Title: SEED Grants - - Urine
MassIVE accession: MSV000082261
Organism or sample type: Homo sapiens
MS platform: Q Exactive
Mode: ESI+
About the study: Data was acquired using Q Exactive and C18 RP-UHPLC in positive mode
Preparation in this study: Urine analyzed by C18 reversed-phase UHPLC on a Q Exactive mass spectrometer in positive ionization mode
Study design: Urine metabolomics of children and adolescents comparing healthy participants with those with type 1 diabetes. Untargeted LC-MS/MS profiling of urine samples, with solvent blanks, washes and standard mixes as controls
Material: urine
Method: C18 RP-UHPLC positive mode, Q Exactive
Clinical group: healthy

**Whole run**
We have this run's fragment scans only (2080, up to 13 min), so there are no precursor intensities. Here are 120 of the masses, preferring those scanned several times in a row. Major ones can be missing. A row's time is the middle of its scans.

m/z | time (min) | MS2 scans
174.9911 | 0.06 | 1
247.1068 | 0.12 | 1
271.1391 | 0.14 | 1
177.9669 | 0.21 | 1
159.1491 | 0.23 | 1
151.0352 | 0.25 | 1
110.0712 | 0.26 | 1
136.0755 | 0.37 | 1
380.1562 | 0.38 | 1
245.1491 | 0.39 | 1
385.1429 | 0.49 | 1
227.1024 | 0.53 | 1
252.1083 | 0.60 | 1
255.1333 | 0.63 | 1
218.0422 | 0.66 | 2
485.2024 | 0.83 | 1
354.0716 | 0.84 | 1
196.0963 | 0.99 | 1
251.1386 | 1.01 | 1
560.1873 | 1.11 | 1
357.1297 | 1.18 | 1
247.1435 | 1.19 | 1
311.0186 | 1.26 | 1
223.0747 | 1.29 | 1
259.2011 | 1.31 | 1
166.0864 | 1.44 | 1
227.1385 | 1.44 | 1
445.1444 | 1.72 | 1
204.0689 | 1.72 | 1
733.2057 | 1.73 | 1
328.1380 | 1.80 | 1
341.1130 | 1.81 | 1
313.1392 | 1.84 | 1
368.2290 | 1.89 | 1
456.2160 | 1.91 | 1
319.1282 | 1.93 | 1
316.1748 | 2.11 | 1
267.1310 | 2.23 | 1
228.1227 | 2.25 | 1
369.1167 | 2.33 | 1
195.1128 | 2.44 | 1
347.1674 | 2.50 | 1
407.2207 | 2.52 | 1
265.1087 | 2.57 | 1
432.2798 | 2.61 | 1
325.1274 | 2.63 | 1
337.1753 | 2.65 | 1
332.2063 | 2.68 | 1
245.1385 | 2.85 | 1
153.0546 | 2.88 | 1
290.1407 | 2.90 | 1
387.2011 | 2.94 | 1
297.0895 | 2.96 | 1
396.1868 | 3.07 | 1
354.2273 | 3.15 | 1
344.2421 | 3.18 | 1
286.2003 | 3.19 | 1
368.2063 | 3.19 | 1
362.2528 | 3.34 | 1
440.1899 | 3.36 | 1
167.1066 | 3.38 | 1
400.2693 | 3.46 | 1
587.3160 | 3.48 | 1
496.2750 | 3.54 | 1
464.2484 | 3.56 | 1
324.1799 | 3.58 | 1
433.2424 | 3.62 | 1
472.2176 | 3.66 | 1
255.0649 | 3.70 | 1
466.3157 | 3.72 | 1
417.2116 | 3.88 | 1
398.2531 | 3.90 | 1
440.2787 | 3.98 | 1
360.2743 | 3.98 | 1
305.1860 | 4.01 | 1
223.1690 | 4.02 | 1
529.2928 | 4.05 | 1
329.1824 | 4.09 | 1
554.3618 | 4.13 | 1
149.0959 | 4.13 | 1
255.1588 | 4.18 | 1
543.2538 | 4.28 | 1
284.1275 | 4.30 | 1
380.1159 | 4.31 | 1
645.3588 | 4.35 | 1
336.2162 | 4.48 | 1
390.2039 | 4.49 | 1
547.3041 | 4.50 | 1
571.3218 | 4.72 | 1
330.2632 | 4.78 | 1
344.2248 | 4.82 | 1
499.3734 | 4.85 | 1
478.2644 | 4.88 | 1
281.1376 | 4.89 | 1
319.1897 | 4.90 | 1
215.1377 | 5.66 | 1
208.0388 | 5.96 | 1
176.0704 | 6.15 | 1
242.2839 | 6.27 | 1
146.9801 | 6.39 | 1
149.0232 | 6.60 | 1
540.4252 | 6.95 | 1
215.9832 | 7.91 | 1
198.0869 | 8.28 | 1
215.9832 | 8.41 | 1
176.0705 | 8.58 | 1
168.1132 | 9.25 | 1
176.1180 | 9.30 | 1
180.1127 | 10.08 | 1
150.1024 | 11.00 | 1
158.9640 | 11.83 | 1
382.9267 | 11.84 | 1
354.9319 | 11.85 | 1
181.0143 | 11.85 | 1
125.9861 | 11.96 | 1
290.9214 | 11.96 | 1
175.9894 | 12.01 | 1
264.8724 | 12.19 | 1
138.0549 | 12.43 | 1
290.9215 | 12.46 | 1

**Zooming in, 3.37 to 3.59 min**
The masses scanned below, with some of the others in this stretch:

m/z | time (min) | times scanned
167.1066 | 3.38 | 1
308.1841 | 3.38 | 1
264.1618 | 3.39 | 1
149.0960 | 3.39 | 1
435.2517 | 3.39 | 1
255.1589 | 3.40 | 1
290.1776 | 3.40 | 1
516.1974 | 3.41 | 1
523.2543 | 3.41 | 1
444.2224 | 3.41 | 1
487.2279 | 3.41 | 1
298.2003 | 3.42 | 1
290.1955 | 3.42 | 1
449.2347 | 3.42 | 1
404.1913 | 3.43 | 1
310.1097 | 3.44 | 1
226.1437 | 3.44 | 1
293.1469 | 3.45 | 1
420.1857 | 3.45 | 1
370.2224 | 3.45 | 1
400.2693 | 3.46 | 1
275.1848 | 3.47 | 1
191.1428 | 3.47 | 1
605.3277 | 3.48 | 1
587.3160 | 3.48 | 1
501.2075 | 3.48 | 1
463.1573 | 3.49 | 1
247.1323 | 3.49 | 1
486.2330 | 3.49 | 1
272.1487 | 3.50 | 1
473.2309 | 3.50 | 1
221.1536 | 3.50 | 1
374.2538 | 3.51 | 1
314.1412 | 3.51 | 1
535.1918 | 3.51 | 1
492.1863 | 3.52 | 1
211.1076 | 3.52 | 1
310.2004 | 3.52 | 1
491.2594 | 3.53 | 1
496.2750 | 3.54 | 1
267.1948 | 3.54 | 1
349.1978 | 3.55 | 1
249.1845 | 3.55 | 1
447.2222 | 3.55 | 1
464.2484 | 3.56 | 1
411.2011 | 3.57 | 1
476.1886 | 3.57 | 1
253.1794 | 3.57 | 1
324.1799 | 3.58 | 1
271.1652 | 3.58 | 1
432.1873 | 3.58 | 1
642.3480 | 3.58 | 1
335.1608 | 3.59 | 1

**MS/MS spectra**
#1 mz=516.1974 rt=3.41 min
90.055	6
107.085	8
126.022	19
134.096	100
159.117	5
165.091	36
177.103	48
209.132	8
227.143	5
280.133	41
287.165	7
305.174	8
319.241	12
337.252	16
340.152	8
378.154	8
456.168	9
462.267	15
Small ions: 159.117 C12H15+, 134.096 C9H12N+, 107.085 C8H11+, 90.055 C3H8NO2+. Tentative formulas, best first: C26H34N3O4S2+ 0.14.

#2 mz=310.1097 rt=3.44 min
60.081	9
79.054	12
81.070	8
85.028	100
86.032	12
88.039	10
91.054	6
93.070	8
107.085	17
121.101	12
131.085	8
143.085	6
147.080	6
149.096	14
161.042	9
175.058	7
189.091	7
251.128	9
Tentative formulas, best first: C15H20NO4S+ 0.51. Top candidate: [M+H]+ of C15H19NO4S. If C15H20NO4S+: assigned ions: 251.128 C14H19O4+, 189.091 C12H13O2+, 175.058 C11H11S+, 161.042 C10H9S+, 149.096 C10H13O+, 147.080 C10H11O+, 143.085 C11H11+, 131.085 C10H11+, 121.101 C9H13+, 107.085 C8H11+, 93.070 C7H9+, 91.054 C7H7+, 88.039 C3H6NO2+, 85.028 C4H5O2+, 81.070 C6H9+, 79.054 C6H7+, 60.081 C3H10N+.

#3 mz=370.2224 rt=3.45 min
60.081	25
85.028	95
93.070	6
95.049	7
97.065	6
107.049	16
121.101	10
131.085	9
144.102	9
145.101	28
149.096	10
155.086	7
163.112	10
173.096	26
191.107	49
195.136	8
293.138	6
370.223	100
[M+H]+ of CAR 12:3;O2, C19H31NO6 (rule-based lipid annotation).
Fragment ions:
m/z 370.223 precursor
m/z 293.138 C16H21O5+
m/z 191.107 C12H15O2+
m/z 173.096 C12H13O+
m/z 163.112 C11H15O+
m/z 155.086 C12H11+
m/z 149.096 C10H13O+
m/z 145.101 C11H13+
m/z 144.102 C7H14NO2+
m/z 131.085 C10H11+
m/z 121.101 C9H13+
m/z 107.049 C7H7O+
m/z 97.065 C6H9O+
m/z 95.049 C6H7O+
m/z 93.070 C7H9+
m/z 85.028 C4H5O2+
m/z 60.081 C3H10N+

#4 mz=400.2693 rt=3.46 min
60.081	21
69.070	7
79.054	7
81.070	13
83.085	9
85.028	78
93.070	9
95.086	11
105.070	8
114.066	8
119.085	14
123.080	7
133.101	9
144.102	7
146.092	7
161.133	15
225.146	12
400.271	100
CAR 14:2;O2, C21H37NO6, [M+H]+; acylcarnitine by its class-specific fragments.
Fragment ions:
m/z 400.271 precursor
m/z 161.133 C12H17+
m/z 144.102 C7H14NO2+
m/z 133.101 C10H13+
m/z 123.080 C8H11O+
m/z 119.085 C9H11+
m/z 105.070 C8H9+
m/z 95.086 C7H11+
m/z 93.070 C7H9+
m/z 85.028 C4H5O2+
m/z 83.085 C6H11+
m/z 81.070 C6H9+
m/z 79.054 C6H7+
m/z 69.070 C5H9+
m/z 60.081 C3H10N+

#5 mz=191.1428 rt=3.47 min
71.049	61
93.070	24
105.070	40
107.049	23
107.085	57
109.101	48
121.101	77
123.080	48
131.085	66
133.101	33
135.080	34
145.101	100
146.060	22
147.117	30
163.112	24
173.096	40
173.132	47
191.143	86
Ion formula C13H19O+; adduct and structure open.
Chance of each structure for C13H18O [M+H]+:
4-(2,6,6-trimethylcyclohex-2-en-1-ylidene)but-3-en-2-one, CC(=O)C=C=C1C(C)=CCCC1(C)C: 6%
4-(6,6-dimethyl-2-bicyclo[3.1.1]hept-2-enyl)but-3-en-2-one, CC(=O)C=CC1=CCC2CC1C2(C)C: 4%
something else: 90%
Fragment ions:
m/z 191.143 precursor
m/z 173.132 C13H17+ loss of H2O
m/z 163.112 C11H15O+ loss of C2H4
m/z 147.117 C11H15+ loss of C2H4O
m/z 145.101 C11H13+ loss of C2H6O
m/z 135.080 C9H11O+ loss of C4H8
m/z 133.101 C10H13+ loss of C3H6O
m/z 131.085 C10H11+ loss of C3H8O
m/z 123.080 C8H11O+ loss of C5H8
m/z 121.101 C9H13+ loss of C4H6O
m/z 109.101 C8H13+ loss of C5H6O
m/z 107.085 C8H11+ loss of C5H8O
m/z 107.049 C7H7O+ loss of C6H12
m/z 105.070 C8H9+ loss of C5H10O
m/z 93.070 C7H9+ loss of C6H10O
m/z 71.049 C4H7O+

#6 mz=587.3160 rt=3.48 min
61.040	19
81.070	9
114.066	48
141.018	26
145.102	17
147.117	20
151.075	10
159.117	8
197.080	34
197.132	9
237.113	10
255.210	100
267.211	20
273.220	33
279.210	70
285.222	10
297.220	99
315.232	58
Small ions: 159.117 C12H15+, 147.117 C11H15+, 145.102 C11H13+, 141.018 C6H5O4+, 114.066 C4H8N3O+, 81.070 C6H9+.

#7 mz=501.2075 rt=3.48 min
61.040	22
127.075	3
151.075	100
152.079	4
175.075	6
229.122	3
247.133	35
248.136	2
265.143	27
Tentative formulas, best first: C22H33N2O11+ 0.65. If C22H33N2O11+: fragment formulas: 265.143 C15H21O4+, 247.133 C15H19O3+, 175.075 C11H11O2+, 151.075 C9H11O2+.

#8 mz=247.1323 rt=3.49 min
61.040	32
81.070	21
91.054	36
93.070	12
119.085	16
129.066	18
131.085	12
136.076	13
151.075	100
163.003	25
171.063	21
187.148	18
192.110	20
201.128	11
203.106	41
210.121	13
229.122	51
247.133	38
Ion formula C15H19O3+; adduct and structure open.
Fragment ions:
m/z 247.133 precursor
m/z 229.122 C15H17O2+ loss of H2O
m/z 203.106 C13H15O2+ loss of C2H4O
m/z 201.128 C14H17O+ loss of CH2O2
m/z 151.075 C9H11O2+ loss of C6H8O
m/z 131.085 C10H11+
m/z 119.085 C9H11+
m/z 93.070 C7H9+
m/z 91.054 C7H7+
m/z 81.070 C6H9+

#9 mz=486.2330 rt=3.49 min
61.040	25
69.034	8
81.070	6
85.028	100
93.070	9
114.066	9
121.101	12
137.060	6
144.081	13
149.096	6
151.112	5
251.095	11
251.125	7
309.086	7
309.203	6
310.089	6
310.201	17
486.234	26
Best ion formula, uncertain: C23H36NO10+.
Fragment ions:
m/z 486.234 precursor
m/z 310.201 C17H28NO4+
m/z 151.112 C10H15O+
m/z 149.096 C10H13O+
m/z 144.081 C10H10N+
m/z 137.060 C8H9O2+
m/z 121.101 C9H13+
m/z 93.070 C7H9+
m/z 85.028 C4H5O2+
m/z 81.070 C6H9+
m/z 69.034 C4H5O+

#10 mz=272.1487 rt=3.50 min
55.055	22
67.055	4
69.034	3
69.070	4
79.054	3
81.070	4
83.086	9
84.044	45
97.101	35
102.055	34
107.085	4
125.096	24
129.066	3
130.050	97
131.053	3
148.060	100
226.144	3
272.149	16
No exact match. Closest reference: 3-hydroxylauroyl glutamic acid, CCCCCCCCCC(O)CC(=O)NC(CCC(=O)O)C(=O)O ([M+H-H2O]+ 328.2118), shifted by -56.0626 (-C4H8). Ion formula C13H22NO5+. The formula is firmer than the structure.
Fragment ions:
m/z 272.149 precursor
m/z 226.144 C12H20NO3+ loss of CH2O2
m/z 148.060 C5H10NO4+
m/z 130.050 C5H8NO3+
m/z 125.096 C8H13O+
m/z 107.085 C8H11+
m/z 102.055 C4H8NO2+
m/z 97.101 C7H13+
m/z 84.044 C4H6NO+
m/z 83.086 C6H11+
m/z 81.070 C6H9+
m/z 79.054 C6H7+
m/z 69.070 C5H9+
m/z 67.055 C5H7+
m/z 55.055 C4H7+

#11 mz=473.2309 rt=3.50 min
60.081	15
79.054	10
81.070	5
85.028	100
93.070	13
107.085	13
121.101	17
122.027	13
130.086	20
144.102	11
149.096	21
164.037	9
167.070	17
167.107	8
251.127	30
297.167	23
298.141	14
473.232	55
Best ion formula, uncertain: C22H37N2O7S+.
Chance of each structure for C22H36N2O7S [M+H]+:
CCC=CCC=CC(CC(=O)OC(CC(=O)[O-])C[N+](C)(C)C)SCC(NC(C)=O)C(=O)O (in silico): 13%
something else: 87%
Fragment ions:
m/z 473.232 precursor
m/z 298.141 C15H22O6+•
m/z 251.127 C14H19O4+
m/z 167.107 C10H15O2+
m/z 167.070 C9H11O3+
m/z 164.037 C5H10NO3S+
m/z 149.096 C10H13O+
m/z 144.102 C7H14NO2+
m/z 130.086 C6H12NO2+
m/z 122.027 C3H8NO2S+
m/z 121.101 C9H13+
m/z 107.085 C8H11+
m/z 93.070 C7H9+
m/z 85.028 C4H5O2+
m/z 81.070 C6H9+
m/z 79.054 C6H7+
m/z 60.081 C3H10N+

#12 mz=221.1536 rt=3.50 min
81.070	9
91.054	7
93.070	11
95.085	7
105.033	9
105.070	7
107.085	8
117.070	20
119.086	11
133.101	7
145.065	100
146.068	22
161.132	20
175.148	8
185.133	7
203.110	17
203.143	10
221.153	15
Ion C14H21O2+, likely [M+H]+ of C14H20O2; structure open. Much of the strong signal is not assigned to this ion.

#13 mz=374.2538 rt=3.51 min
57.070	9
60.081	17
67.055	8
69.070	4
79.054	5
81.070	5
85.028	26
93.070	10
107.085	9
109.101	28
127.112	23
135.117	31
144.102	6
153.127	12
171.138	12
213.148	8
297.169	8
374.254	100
CAR 12:1;O2, C19H35NO6, [M+H]+; acylcarnitine by its class-specific fragments.
Fragment ions:
m/z 374.254 precursor
m/z 297.169 C16H25O5+
m/z 213.148 C12H21O3+
m/z 171.138 C10H19O2+
m/z 153.127 C10H17O+
m/z 144.102 C7H14NO2+
m/z 135.117 C10H15+
m/z 127.112 C8H15O+
m/z 109.101 C8H13+
m/z 107.085 C8H11+
m/z 93.070 C7H9+
m/z 85.028 C4H5O2+
m/z 81.070 C6H9+
m/z 79.054 C6H7+
m/z 69.070 C5H9+
m/z 67.055 C5H7+
m/z 60.081 C3H10N+
m/z 57.070 C4H9+

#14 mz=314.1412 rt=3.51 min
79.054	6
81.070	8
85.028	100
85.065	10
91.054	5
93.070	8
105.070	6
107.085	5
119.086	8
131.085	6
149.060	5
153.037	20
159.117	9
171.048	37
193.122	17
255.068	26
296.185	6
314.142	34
Best ion formula, uncertain: C15H24NO4S+. This scan alone may not settle the call.
Fragment ions:
m/z 314.142 precursor
m/z 255.068 C12H15O4S+ loss of C3H9N
m/z 193.122 C12H17O2+
m/z 171.048 C8H11O2S+
m/z 159.117 C12H15+
m/z 153.037 C8H9OS+
m/z 149.060 C9H9O2+
m/z 131.085 C10H11+
m/z 119.086 C9H11+
m/z 107.085 C8H11+
m/z 105.070 C8H9+
m/z 93.070 C7H9+
m/z 91.054 C7H7+
m/z 85.065 C5H9O+
m/z 85.028 C4H5O2+
m/z 81.070 C6H9+
m/z 79.054 C6H7+

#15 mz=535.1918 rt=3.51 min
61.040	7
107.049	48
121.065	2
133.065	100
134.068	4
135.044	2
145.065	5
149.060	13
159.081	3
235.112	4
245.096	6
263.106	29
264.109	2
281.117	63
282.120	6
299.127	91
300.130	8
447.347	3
Small ions: 107.049 C7H7O+. Tentative formulas, best first: C25H31N2O11+ 0.46.

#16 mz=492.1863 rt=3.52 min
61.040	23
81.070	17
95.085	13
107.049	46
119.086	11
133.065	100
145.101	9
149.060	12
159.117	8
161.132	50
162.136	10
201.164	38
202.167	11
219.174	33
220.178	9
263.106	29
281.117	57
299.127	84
[M+NH4]+ of C24H26O10; a weak lead is Enterolactone 3''-glucuronide, O=C1OCC(Cc2cccc(OC3OC(C(=O)O)C(O)C(O)C3O)c2)C1Cc1cccc(O)c1 or something close to it. Class: Lignan glycosides.
Chance of each structure for C24H26O10 [M+NH4]+:
Enterolactone 3''-glucuronide, O=C1OCC(Cc2cccc(OC3OC(C(=O)O)C(O)C(O)C3O)c2)C1Cc1cccc(O)c1: 8%
Enterolactone 3'-glucuronide, O=C1OCC(Cc2cccc(O)c2)C1Cc1cccc(OC2OC(C(=O)O)C(O)C(O)C2O)c1: 7%
something else: 85%
Fragment ions:
m/z 299.127 C18H19O4+
m/z 281.117 C18H17O3+
m/z 263.106 C18H15O2+
m/z 219.174 C15H23O+
m/z 201.164 C15H21+
m/z 161.132 C12H17+
m/z 159.117 C12H15+
m/z 149.060 C9H9O2+
m/z 145.101 C11H13+
m/z 133.065 C9H9O+
m/z 119.086 C9H11+
m/z 107.049 C7H7O+
m/z 95.085 C7H11+
m/z 81.070 C6H9+

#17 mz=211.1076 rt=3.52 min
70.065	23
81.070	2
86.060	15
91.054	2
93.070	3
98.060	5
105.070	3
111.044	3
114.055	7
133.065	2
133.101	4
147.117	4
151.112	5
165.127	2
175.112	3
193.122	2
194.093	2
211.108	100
[M+H]+ of C10H14N2O3; a weak lead is Cyclic-Pro-hyp, O=C1C2CC(O)CN2C(=O)C2CCCN12 or something close to it. Class: Carboxylic acids and derivatives.
Chance of each structure for C10H14N2O3 [M+H]+:
Cyclic-Pro-hyp, O=C1C2CC(O)CN2C(=O)C2CCCN12: 37%
something else: 63%
Fragment ions:
m/z 211.108 precursor
m/z 133.065 C9H9O+ loss of CH6N2O2
m/z 114.055 C5H8NO2+ loss of C5H7NO
m/z 111.044 C6H7O2+
m/z 105.070 C8H9+
m/z 98.060 C5H8NO+
m/z 93.070 C7H9+
m/z 91.054 C7H7+
m/z 86.060 C4H8NO+
m/z 81.070 C6H9+
m/z 70.065 C4H8N+

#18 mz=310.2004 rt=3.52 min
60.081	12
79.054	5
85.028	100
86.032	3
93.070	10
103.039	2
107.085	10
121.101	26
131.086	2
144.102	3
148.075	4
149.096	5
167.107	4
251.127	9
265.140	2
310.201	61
CAR 10:3, C17H27NO4, [M+H]+; acylcarnitine by its class-specific fragments. Double-bond position and branching are not determined.
Fragment ions:
m/z 310.201 precursor
m/z 251.127 C14H19O4+ loss of C3H9N
m/z 167.107 C10H15O2+
m/z 149.096 C10H13O+
m/z 148.075 C9H10NO+
m/z 121.101 C9H13+
m/z 107.085 C8H11+
m/z 93.070 C7H9+
m/z 85.028 C4H5O2+
m/z 79.054 C6H7+
m/z 60.081 C3H10N+

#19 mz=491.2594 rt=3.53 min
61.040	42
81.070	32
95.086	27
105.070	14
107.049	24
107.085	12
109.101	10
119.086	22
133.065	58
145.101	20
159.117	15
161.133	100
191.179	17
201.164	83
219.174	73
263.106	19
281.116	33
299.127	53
Small ions: 161.133 C12H17+, 159.117 C12H15+, 145.101 C11H13+, 119.086 C9H11+, 109.101 C8H13+, 107.085 C8H11+, 107.049 C7H7O+, 105.070 C8H9+, 95.086 C7H11+, 81.070 C6H9+.

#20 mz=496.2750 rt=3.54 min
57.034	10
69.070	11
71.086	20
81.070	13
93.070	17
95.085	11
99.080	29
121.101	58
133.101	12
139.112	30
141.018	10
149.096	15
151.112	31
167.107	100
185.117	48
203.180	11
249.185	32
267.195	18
Ion C22H42NO11+, likely [M+NH4]+ of C22H38O11; structure open.
Fragment ions:
m/z 267.195 C16H27O3+
m/z 249.185 C16H25O2+
m/z 203.180 C15H23+
m/z 185.117 C10H17O3+
m/z 167.107 C10H15O2+
m/z 151.112 C10H15O+
m/z 149.096 C10H13O+
m/z 141.018 C6H5O4+
m/z 139.112 C9H15O+
m/z 133.101 C10H13+
m/z 121.101 C9H13+
m/z 99.080 C6H11O+
m/z 95.085 C7H11+
m/z 93.070 C7H9+
m/z 81.070 C6H9+
m/z 71.086 C5H11+
m/z 69.070 C5H9+
m/z 57.034 C3H5O+

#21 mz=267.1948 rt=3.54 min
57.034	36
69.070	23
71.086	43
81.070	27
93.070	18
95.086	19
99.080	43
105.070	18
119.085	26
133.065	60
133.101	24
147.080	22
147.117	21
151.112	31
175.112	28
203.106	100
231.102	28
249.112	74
Small ions: 151.112 C10H15O+, 147.117 C11H15+, 133.101 C10H13+, 119.085 C9H11+, 105.070 C8H9+, 99.080 C6H11O+, 95.086 C7H11+, 93.070 C7H9+, 81.070 C6H9+, 71.086 C5H11+, 69.070 C5H9+, 57.034 C3H5O+.

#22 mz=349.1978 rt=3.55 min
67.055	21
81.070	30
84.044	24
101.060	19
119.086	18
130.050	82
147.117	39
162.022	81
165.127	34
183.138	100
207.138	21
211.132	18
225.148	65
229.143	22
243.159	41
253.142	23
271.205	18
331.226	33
Best ion formula, uncertain: C18H30NaO5+. This spectrum alone may not be enough to confirm it.
Fragment ions:
m/z 253.142 C14H21O4+ loss of C4H9NaO
m/z 243.159 C13H23O4+
m/z 229.143 C12H21O4+
m/z 225.148 C13H21O3+
m/z 211.132 C12H19O3+
m/z 207.138 C13H19O2+
m/z 183.138 C11H19O2+
m/z 165.127 C11H17O+
m/z 147.117 C11H15+
m/z 119.086 C9H11+
m/z 101.060 C5H9O2+
m/z 81.070 C6H9+
m/z 67.055 C5H7+

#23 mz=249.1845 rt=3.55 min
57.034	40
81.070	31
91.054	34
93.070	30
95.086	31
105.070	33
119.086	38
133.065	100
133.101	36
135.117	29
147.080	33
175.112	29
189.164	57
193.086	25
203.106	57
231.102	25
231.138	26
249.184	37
Ion formula C16H25O2+; adduct and structure open.
Fragment ions:
m/z 249.184 precursor
m/z 189.164 C14H21+ loss of C2H4O2
m/z 175.112 C12H15O+ loss of C4H10O
m/z 147.080 C10H11O+
m/z 135.117 C10H15+
m/z 133.101 C10H13+
m/z 133.065 C9H9O+
m/z 119.086 C9H11+
m/z 105.070 C8H9+
m/z 95.086 C7H11+
m/z 93.070 C7H9+
m/z 91.054 C7H7+
m/z 81.070 C6H9+
m/z 57.034 C3H5O+

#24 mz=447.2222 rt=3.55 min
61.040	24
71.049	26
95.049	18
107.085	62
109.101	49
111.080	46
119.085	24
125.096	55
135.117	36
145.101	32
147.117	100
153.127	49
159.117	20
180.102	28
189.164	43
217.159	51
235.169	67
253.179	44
Ion formula C21H35O10+; adduct and structure open.
Fragment ions:
m/z 253.179 C15H25O3+
m/z 235.169 C15H23O2+
m/z 217.159 C15H21O+
m/z 189.164 C14H21+
m/z 159.117 C12H15+
m/z 153.127 C10H17O+
m/z 147.117 C11H15+
m/z 145.101 C11H13+
m/z 135.117 C10H15+
m/z 125.096 C8H13O+
m/z 119.085 C9H11+
m/z 111.080 C7H11O+
m/z 109.101 C8H13+
m/z 107.085 C8H11+
m/z 95.049 C6H7O+
m/z 71.049 C4H7O+

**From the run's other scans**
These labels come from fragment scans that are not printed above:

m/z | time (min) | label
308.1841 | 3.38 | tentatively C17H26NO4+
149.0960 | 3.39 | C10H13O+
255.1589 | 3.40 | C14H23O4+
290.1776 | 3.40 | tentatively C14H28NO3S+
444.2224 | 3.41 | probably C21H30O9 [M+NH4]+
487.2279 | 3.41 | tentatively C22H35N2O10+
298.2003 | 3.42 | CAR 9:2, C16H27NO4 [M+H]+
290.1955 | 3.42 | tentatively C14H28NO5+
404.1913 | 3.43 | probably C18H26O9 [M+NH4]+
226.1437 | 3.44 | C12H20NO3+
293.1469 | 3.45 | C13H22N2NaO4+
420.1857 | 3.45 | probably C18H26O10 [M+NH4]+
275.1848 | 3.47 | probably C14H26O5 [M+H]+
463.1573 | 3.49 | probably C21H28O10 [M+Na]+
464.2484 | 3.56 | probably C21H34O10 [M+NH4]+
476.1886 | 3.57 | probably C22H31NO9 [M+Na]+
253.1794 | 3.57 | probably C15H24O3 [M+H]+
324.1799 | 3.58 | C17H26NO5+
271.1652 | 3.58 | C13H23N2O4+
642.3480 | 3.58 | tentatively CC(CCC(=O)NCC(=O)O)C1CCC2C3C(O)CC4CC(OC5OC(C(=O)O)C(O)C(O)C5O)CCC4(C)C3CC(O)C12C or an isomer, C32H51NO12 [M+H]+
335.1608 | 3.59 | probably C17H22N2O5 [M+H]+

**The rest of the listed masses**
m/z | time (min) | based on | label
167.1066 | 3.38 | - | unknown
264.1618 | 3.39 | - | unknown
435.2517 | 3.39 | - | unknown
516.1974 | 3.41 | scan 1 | unknown
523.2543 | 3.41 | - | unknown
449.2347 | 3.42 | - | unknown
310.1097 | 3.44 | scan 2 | unknown
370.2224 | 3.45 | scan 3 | CAR 12:3;O2, C19H31NO6 [M+H]+
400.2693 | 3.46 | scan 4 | CAR 14:2;O2, C21H37NO6 [M+H]+
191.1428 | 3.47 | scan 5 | C13H19O+
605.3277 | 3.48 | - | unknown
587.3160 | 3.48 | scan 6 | unknown
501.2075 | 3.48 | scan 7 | unknown
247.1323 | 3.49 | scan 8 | C15H19O3+
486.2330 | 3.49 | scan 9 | tentatively C23H36NO10+
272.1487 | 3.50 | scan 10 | C13H22NO5+
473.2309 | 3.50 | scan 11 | tentatively C22H37N2O7S+
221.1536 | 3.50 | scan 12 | probably C14H20O2 [M+H]+ (the spectrum may be mixed)
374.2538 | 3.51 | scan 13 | CAR 12:1;O2, C19H35NO6 [M+H]+
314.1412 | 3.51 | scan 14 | tentatively C15H24NO4S+
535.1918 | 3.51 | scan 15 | unknown
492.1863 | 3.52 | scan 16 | tentatively Enterolactone 3''-glucuronide or an isomer, C24H26O10 [M+NH4]+
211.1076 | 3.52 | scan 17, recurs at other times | tentatively Cyclic-Pro-hyp or an isomer, C10H14N2O3 [M+H]+ (perhaps background, or a peak's tail)
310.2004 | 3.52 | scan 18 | CAR 10:3, C17H27NO4 [M+H]+
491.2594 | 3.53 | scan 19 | unknown
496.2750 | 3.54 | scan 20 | probably C22H38O11 [M+NH4]+
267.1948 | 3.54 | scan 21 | unknown
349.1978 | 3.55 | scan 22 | tentatively C18H30NaO5+
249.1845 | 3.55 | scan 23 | C16H25O2+
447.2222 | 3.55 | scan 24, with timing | probably [M+H]+ of the molecule that gives 464.2484 (C21H34O10)
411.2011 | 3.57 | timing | probably [M+H-2H2O]+ of the molecule that gives 464.2484 (C21H34O10)
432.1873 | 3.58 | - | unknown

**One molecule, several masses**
- At 3.56 min, 3 masses probably come from one molecule, C21H34O10: 464.2484 [M+NH4]+, 447.2222 [M+H]+ and 411.2011 [M+H-2H2O]+.